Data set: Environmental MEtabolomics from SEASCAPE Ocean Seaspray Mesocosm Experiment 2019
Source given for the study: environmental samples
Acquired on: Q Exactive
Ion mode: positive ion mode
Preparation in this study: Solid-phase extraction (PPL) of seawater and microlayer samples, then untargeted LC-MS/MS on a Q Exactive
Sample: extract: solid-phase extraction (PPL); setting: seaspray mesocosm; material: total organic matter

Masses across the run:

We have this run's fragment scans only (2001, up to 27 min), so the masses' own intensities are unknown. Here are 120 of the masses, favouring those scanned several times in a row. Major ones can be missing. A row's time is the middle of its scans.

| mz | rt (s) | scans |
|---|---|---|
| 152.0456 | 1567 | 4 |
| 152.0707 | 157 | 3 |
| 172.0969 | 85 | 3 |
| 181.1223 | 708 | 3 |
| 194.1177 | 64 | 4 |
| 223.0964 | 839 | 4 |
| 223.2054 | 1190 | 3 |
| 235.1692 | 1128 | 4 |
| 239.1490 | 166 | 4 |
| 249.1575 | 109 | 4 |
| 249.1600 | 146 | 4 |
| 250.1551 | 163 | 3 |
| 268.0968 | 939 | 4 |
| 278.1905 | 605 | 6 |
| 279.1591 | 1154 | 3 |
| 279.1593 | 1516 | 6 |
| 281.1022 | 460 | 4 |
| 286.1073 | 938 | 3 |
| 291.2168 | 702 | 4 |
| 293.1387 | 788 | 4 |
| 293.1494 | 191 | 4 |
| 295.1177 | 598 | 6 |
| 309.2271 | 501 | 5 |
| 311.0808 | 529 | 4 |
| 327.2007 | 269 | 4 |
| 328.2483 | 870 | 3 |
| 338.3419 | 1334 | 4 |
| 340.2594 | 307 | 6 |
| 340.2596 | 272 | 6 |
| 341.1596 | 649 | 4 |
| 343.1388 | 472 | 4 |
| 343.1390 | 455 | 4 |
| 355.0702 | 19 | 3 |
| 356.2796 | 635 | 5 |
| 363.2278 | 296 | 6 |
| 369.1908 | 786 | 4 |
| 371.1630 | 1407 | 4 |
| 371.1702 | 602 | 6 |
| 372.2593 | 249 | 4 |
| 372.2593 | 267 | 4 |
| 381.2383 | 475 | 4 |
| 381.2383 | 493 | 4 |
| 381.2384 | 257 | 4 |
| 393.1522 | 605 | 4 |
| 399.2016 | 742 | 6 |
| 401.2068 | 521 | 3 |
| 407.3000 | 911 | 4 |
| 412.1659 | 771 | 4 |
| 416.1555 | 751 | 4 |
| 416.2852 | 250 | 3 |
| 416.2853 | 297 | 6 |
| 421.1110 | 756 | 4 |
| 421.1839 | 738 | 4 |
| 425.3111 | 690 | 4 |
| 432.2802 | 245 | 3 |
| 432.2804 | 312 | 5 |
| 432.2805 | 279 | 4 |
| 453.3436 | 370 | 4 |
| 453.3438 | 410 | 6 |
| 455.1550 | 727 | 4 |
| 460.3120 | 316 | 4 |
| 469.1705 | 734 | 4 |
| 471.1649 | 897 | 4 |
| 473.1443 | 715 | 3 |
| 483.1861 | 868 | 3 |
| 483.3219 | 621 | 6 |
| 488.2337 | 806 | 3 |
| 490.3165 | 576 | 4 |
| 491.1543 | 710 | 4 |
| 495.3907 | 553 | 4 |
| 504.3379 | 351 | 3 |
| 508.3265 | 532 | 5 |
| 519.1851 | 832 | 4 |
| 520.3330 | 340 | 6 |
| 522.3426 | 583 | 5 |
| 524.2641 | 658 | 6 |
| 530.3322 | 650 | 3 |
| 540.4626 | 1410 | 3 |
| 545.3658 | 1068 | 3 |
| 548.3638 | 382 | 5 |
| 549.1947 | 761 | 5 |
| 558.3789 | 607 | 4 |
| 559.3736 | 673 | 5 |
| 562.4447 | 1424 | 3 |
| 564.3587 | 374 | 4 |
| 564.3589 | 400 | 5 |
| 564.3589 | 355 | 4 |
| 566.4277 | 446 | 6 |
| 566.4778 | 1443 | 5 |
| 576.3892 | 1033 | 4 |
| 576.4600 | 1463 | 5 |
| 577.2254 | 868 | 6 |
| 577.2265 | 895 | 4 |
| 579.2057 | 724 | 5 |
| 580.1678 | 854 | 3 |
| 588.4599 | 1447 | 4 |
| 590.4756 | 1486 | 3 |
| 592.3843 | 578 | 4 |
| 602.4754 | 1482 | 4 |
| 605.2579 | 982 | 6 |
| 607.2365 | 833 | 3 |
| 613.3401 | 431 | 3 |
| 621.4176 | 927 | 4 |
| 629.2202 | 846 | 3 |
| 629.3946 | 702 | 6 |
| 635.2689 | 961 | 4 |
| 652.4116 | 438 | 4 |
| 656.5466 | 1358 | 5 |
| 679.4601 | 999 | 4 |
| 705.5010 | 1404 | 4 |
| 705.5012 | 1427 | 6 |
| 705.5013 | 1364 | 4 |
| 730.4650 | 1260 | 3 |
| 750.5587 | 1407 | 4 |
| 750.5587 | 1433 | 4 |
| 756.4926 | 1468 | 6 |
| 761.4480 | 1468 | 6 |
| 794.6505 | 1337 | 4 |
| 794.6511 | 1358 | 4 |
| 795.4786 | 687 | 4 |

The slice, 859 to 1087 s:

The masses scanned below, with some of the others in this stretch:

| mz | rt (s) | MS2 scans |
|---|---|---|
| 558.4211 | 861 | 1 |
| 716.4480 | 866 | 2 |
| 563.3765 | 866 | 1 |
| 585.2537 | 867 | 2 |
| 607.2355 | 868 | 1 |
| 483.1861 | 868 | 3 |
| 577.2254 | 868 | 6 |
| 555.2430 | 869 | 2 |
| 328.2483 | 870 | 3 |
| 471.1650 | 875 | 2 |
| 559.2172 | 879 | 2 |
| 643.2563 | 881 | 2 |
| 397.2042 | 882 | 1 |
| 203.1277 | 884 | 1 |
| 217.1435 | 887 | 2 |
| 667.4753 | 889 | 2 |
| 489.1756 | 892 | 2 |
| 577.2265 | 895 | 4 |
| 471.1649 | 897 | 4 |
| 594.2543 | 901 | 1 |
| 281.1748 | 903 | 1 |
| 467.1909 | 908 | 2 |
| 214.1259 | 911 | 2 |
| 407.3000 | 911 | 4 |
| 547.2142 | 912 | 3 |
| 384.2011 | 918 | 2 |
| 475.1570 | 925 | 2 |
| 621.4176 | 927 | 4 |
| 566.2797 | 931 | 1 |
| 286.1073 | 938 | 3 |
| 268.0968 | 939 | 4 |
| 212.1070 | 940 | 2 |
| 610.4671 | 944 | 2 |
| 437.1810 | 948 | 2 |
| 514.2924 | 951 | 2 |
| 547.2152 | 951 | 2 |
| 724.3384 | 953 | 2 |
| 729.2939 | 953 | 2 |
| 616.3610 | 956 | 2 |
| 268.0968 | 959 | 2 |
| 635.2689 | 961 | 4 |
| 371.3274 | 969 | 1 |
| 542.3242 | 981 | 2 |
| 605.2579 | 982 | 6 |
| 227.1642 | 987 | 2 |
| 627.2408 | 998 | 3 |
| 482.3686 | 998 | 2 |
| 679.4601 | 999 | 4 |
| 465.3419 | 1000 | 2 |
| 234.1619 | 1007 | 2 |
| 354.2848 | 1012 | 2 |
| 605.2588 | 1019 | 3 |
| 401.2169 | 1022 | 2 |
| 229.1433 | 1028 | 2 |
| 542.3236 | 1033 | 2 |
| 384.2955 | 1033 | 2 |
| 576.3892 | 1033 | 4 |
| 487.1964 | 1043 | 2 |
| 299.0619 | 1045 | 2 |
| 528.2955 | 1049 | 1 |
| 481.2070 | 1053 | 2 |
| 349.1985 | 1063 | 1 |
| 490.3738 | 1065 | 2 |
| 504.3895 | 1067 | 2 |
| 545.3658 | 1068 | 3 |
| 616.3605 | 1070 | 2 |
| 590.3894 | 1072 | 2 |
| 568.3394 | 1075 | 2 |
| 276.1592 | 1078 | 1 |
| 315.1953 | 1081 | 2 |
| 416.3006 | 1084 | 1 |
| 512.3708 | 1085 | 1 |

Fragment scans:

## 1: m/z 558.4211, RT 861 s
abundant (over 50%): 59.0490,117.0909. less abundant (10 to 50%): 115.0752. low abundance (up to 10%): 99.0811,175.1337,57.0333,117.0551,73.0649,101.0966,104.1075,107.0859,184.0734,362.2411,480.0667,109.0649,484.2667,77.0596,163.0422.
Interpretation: PPG (9), CC(O)COC(C)COC(C)COC(C)COC(C)COC(C)COC(C)COC(C)COC(C)CO; C27H56O10, [M+NH4]+. No standard was run. (p = 0.94). Class: Organooxygen compounds.
Chance of each structure for C27H56O10 [M+NH4]+:
- 94% PPG (9), CC(O)COC(C)COC(C)COC(C)COC(C)COC(C)COC(C)COC(C)COC(C)CO
- 6% something else

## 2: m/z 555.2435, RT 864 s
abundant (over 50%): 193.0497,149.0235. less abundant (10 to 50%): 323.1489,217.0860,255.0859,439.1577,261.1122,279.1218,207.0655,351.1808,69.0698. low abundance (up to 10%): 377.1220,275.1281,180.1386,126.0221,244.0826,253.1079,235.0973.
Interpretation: Fragments: 323.1489 C17H23O6+, 261.1122 C15H17O4+, 255.0859 C12H15O6+, 217.0860 C13H13O3+, 193.0497 C10H9O4+, 149.0235 C8H5O3+. Ion formula probably C27H39O12+. (p = 0.61)

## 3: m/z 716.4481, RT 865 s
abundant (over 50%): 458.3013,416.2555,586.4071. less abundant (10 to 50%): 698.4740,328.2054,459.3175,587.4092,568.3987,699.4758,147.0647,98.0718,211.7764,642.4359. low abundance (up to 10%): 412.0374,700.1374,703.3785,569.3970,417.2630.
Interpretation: Low-mass fragments fit 98.0718 C4H8N3+. Candidate ion formulas, none certain: C39H62N3O9+ 0.14.

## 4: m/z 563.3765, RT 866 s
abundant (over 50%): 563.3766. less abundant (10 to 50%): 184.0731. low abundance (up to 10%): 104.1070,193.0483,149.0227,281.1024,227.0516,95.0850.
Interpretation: Elutes with scan 1, and the two masses fit one molecule, C27H56O10, as [M+NH4]+ there and [M+Na]+ here. Going by this scan only: Low-mass fragments fit 104.1070 C5H14NO+, 95.0850 C7H11+. Often a marker: 104.1070 (choline); isomers are possible.

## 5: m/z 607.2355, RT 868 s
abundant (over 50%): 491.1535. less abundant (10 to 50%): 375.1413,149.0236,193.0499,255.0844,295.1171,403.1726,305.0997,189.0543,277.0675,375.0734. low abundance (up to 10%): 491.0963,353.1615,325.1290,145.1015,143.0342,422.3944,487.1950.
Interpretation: Likely formula C28H40O13 ([M+Na]+, ion C28H40NaO13+). (p = 0.70)

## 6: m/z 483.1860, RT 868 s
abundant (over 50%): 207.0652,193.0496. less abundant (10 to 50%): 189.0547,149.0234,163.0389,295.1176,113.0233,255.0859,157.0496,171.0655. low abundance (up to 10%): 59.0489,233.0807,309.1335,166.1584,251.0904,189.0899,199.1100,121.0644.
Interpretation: Ion formula probably C23H31O11+. (p = 0.82)

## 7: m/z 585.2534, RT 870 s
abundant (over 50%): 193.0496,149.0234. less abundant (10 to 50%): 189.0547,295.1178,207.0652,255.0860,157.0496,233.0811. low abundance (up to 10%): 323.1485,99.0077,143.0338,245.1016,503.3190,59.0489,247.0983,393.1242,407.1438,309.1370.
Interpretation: Comes out with scan 5, and together they fit one molecule, C28H40O13, as [M+Na]+ there and [M+H]+ here. That would make the ion C28H41O13+.

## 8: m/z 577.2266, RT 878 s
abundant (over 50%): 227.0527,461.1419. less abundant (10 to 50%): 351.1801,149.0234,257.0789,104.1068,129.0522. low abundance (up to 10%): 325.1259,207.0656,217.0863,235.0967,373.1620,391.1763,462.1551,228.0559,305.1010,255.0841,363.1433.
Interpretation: Ion formula probably C27H38NaO12+. The call may need more than this one scan. (p = 0.65)

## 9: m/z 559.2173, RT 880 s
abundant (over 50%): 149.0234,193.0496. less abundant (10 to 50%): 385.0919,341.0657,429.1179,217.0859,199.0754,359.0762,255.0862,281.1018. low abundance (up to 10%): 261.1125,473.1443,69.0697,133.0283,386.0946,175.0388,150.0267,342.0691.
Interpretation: Candidate ion formulas, none certain: C29H35O11+ 0.89. If C29H35O11+: assigned ions: 193.0496 C10H9O4+, 149.0234 C8H5O3+.

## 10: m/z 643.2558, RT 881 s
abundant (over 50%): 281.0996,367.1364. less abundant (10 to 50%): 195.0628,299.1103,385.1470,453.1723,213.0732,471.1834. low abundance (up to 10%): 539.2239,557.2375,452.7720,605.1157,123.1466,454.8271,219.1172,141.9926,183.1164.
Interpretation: Assigned ions: 367.1364 C16H24NaO8+, 281.0996 C12H18NaO6+. [M+Na]+ of C28H44O15, probably CC(O)CC(=O)OC(C)CC(=O)OC(C)CC(=O)OC(C)CC(=O)OC(C)CC(=O)OC(C)CC(=O)OC(C)CC(=O)O. (p = 0.79). Class: Carboxylic acids and derivatives.
Chance of each structure for C28H44O15 [M+Na]+:
- 79% CC(O)CC(=O)OC(C)CC(=O)OC(C)CC(=O)OC(C)CC(=O)OC(C)CC(=O)OC(C)CC(=O)OC(C)CC(=O)O
- 21% something else

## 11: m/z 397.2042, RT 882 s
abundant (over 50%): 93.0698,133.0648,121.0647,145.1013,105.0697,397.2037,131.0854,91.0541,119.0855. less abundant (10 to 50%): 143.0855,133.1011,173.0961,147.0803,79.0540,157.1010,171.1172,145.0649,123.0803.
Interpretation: Candidate ion formulas, none certain: C21H33O5S+ 0.75; C24H30ClN2O+ 0.17. The first would be C21H32O5S as [M+H]+. If C21H33O5S+: assigned product ions: 145.1013 C11H13+, 133.0648 C9H9O+, 131.0854 C10H11+, 121.0647 C8H9O+, 105.0697 C8H9+, 93.0698 C7H9+.

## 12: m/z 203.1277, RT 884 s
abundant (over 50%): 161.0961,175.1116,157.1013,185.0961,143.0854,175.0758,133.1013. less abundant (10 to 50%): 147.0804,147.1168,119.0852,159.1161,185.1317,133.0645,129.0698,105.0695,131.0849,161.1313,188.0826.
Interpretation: Ion formula probably C10H19O4+. Possibly formed in the source.

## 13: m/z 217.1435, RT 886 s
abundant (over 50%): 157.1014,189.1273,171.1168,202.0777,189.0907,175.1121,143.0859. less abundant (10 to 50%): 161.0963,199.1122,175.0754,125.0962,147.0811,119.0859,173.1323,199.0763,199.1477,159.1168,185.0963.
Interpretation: Ion formula probably C11H21O4+. A better scan would help confirm this.

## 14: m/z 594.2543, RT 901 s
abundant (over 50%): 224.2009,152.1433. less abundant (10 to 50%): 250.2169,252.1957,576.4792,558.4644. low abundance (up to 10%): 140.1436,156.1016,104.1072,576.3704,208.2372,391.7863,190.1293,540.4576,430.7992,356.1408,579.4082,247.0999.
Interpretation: The ion is C29H40NO12+. This ion alone may not settle the call. (p = 0.93)

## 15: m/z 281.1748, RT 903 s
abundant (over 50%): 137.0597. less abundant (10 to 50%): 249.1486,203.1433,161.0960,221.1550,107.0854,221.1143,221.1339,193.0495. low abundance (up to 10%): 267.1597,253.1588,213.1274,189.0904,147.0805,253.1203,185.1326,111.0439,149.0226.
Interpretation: Likely formula C16H24O4 ([M+H]+, ion C16H25O4+). (p = 0.96)

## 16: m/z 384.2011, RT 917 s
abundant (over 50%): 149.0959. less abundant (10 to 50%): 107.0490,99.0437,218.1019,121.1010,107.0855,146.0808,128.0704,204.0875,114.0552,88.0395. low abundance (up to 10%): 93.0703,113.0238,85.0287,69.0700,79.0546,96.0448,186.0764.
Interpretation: The ion is C19H30NO7+. (p = 0.95)

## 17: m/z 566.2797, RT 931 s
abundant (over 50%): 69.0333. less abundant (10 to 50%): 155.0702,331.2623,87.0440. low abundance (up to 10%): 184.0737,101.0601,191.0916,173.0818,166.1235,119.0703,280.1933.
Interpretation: Likely formula C25H40O13 ([M+NH4]+, ion C25H44NO13+). (p = 0.96). Class: Carboxylic acids and derivatives.
Chance of each structure for C25H40O13 [M+NH4]+:
- 20% COC(=O)CC(C)OC(=O)CC(C)OC(=O)CC(C)OC(=O)CC(C)OC(=O)CC(C)OC(=O)CC(C)O (in silico)
- 80% something else

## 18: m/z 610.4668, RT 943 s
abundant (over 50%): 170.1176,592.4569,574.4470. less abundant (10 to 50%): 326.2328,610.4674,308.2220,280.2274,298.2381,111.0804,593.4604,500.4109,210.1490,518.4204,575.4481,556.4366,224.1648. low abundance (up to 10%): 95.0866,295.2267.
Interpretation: The ion is C35H64NO7+. (p = 0.96)

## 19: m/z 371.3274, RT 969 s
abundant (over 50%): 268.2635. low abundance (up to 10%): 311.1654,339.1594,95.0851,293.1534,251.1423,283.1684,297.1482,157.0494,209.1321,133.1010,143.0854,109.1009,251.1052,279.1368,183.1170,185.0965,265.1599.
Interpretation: The ion is C21H43N2O3+. (p = 1.00)

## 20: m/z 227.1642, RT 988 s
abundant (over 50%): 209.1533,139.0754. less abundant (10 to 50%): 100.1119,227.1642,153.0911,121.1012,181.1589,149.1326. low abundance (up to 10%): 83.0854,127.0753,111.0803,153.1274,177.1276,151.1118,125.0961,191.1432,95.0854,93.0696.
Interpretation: Likely formula C13H22O3 ([M+H]+, ion C13H23O3+). (p = 0.97)

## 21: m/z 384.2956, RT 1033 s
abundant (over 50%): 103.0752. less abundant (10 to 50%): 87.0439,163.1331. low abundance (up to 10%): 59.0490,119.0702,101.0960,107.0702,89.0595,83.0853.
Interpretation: Likely formula C18H38O7 ([M+NH4]+, ion C18H42NO7+). (p = 0.94). Class: Organooxygen compounds.
Chance of each structure for C18H38O7 [M+NH4]+:
- 21% CCCCOCCOCCOCOCOCCOCCOCCCC (in silico)
- 79% something else

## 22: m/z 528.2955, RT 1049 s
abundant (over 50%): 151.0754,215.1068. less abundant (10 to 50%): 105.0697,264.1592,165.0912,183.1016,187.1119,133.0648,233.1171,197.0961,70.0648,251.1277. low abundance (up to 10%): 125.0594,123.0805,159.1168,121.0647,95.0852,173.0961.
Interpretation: Candidate ion formulas, none certain: C30H42NO7+ 0.88. If C30H42NO7+: fragment formulas: 215.1068 C14H15O2+, 151.0754 C9H11O2+.

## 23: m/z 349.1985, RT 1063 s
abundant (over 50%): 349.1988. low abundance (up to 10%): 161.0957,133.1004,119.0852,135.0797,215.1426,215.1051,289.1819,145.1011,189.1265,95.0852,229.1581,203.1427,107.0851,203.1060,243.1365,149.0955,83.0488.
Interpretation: Ion formula probably C18H30NaO5+. (p = 0.73)

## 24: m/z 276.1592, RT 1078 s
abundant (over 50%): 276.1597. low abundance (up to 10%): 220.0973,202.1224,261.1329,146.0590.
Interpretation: Peaks explained: 220.0973 C12H14NO3+, 202.1224 C13H16NO+. The ion is C16H22NO3+. (p = 0.99)

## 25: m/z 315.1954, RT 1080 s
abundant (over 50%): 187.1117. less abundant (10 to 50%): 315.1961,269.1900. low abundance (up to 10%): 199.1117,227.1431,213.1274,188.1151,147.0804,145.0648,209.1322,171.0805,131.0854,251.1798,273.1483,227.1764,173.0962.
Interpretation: Level 2: 1,4a-dimethyl-9-oxo-7-propan-2-yl-3,4,10,10a-tetrahydro-2H-phenanthrene-1-carboxylic acid | C20H26O3 | [M+H]+ | CC(C)c1ccc2c(c1)C(=O)CC1C(C)(C(=O)O)CCCC21C. Belongs to Prenol lipids.

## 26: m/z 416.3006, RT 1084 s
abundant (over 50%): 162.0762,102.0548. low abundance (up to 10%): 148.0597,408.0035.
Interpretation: Ion formula probably C22H42NO6+. (p = 0.89). Class: Carboxylic acids and derivatives.
Chance of each structure for C22H41NO6 [M+H]+:
- 13% COC(=O)C(CCC(=O)O)NC(=O)CCCCCCCCCCCCCCCO
- 87% something else

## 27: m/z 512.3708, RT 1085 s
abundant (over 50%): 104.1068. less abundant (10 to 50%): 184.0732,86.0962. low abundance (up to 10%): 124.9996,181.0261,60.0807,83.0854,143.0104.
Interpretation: Assigned product ions: 184.0732 C5H15NO4P+, 124.9996 C2H6O4P+, 104.1068 C5H14NO+, 86.0962 C5H12N+. The ion is C25H55NO7P+. (p = 0.99) Class: Glycerophospholipids.

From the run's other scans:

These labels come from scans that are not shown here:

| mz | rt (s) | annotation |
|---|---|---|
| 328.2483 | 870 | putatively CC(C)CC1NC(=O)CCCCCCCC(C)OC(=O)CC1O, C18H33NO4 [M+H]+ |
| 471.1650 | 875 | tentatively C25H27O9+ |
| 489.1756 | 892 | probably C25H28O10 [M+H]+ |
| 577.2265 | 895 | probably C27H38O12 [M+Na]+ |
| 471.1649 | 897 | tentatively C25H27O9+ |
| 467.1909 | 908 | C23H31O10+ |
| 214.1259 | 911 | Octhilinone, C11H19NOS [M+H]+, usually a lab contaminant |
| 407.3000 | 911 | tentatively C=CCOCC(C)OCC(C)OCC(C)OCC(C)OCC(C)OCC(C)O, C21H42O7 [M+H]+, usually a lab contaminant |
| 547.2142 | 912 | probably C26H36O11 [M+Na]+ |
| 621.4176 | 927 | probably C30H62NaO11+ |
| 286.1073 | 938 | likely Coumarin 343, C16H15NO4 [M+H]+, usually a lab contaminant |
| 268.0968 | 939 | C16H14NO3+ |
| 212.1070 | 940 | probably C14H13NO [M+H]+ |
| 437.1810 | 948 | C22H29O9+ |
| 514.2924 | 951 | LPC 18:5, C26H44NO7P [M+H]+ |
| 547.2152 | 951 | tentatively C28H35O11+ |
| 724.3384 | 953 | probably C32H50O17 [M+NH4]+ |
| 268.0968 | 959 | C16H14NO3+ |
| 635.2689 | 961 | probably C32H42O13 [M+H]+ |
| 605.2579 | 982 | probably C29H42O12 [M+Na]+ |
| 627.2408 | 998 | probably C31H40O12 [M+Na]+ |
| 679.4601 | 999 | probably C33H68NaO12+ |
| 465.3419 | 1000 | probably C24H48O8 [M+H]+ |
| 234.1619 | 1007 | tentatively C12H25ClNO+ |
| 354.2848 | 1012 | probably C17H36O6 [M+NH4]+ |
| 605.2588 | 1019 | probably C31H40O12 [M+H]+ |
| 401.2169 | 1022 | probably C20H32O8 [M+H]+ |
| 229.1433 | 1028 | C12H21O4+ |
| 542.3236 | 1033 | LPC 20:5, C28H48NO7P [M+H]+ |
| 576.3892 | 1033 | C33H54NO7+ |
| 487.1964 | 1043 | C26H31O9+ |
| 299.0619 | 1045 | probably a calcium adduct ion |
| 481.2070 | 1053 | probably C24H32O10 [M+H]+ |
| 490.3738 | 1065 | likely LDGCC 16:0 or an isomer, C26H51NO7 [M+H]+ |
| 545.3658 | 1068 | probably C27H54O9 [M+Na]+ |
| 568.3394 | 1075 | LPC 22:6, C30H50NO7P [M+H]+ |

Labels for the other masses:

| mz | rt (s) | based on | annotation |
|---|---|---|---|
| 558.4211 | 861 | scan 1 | PPG (9), C27H56O10 [M+NH4]+, usually a lab contaminant |
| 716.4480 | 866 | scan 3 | no label |
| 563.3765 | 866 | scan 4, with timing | probably [M+Na]+ of the molecule that gives 558.4211 (PPG (9)), usually a lab contaminant |
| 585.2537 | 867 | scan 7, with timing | probably [M+H]+ of the molecule that gives 607.2355 (C28H40O13) |
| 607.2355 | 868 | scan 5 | probably C28H40O13 [M+Na]+ |
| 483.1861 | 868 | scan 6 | tentatively C23H31O11+ |
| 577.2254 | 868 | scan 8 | tentatively C27H38NaO12+ |
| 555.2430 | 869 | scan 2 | tentatively C27H39O12+ |
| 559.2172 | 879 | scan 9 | no label |
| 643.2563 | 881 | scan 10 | likely CC(O)CC(=O)OC(C)CC(=O)OC(C)CC(=O)OC(C)CC(=O)OC(C)CC(=O)OC(C)CC(=O)OC(C)CC(=O)O, C28H44O15 [M+Na]+, usually a lab contaminant |
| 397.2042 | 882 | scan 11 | no label |
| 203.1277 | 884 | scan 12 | tentatively C10H19O4+ |
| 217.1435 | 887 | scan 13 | tentatively C11H21O4+ |
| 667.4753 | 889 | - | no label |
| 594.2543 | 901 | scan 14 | probably C29H40NO12+ |
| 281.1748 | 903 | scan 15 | probably C16H24O4 [M+H]+ |
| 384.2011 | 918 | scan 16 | C19H30NO7+ |
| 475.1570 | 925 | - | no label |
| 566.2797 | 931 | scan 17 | probably C25H40O13 [M+NH4]+ |
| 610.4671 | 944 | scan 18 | C35H64NO7+ |
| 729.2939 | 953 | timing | probably [M+Na]+ of the molecule that gives 724.3384 (C32H50O17) |
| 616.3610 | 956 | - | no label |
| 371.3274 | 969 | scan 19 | C21H43N2O3+ |
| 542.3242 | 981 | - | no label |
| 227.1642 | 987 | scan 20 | probably C13H22O3 [M+H]+ |
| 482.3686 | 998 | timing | probably [M+NH4]+ of the molecule that gives 465.3419 (C24H48O8) |
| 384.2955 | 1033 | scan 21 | probably C18H38O7 [M+NH4]+ |
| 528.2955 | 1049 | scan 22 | no label |
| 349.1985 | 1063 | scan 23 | tentatively C18H30NaO5+ |
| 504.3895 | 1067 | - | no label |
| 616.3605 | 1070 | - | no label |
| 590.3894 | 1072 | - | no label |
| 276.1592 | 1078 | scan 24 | C16H22NO3+ |
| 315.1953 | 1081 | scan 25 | putatively 1,4a-dimethyl-9-oxo-7-propan-2-yl-3,4,10,10a-tetrahydro-2H-phenanthrene-1-carboxylic acid, C20H26O3 [M+H]+ |
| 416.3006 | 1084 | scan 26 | tentatively C22H42NO6+ |
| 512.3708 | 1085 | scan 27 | C25H55NO7P+ |

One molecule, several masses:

- At 861 s, 2 masses probably come from one molecule, PPG (9) (C27H56O10), usually a lab contaminant: 558.4211 [M+NH4]+ and 563.3765 [M+Na]+.
- At 868 s, 2 masses probably come from one molecule, C28H40O13: 607.2355 [M+Na]+ and 585.2537 [M+H]+.
- At 953 s, 2 masses probably come from one molecule, C32H50O17: 724.3384 [M+NH4]+ and 729.2939 [M+Na]+.
- At 1000 s, 2 masses probably come from one molecule, C24H48O8: 465.3419 [M+H]+ and 482.3686 [M+NH4]+.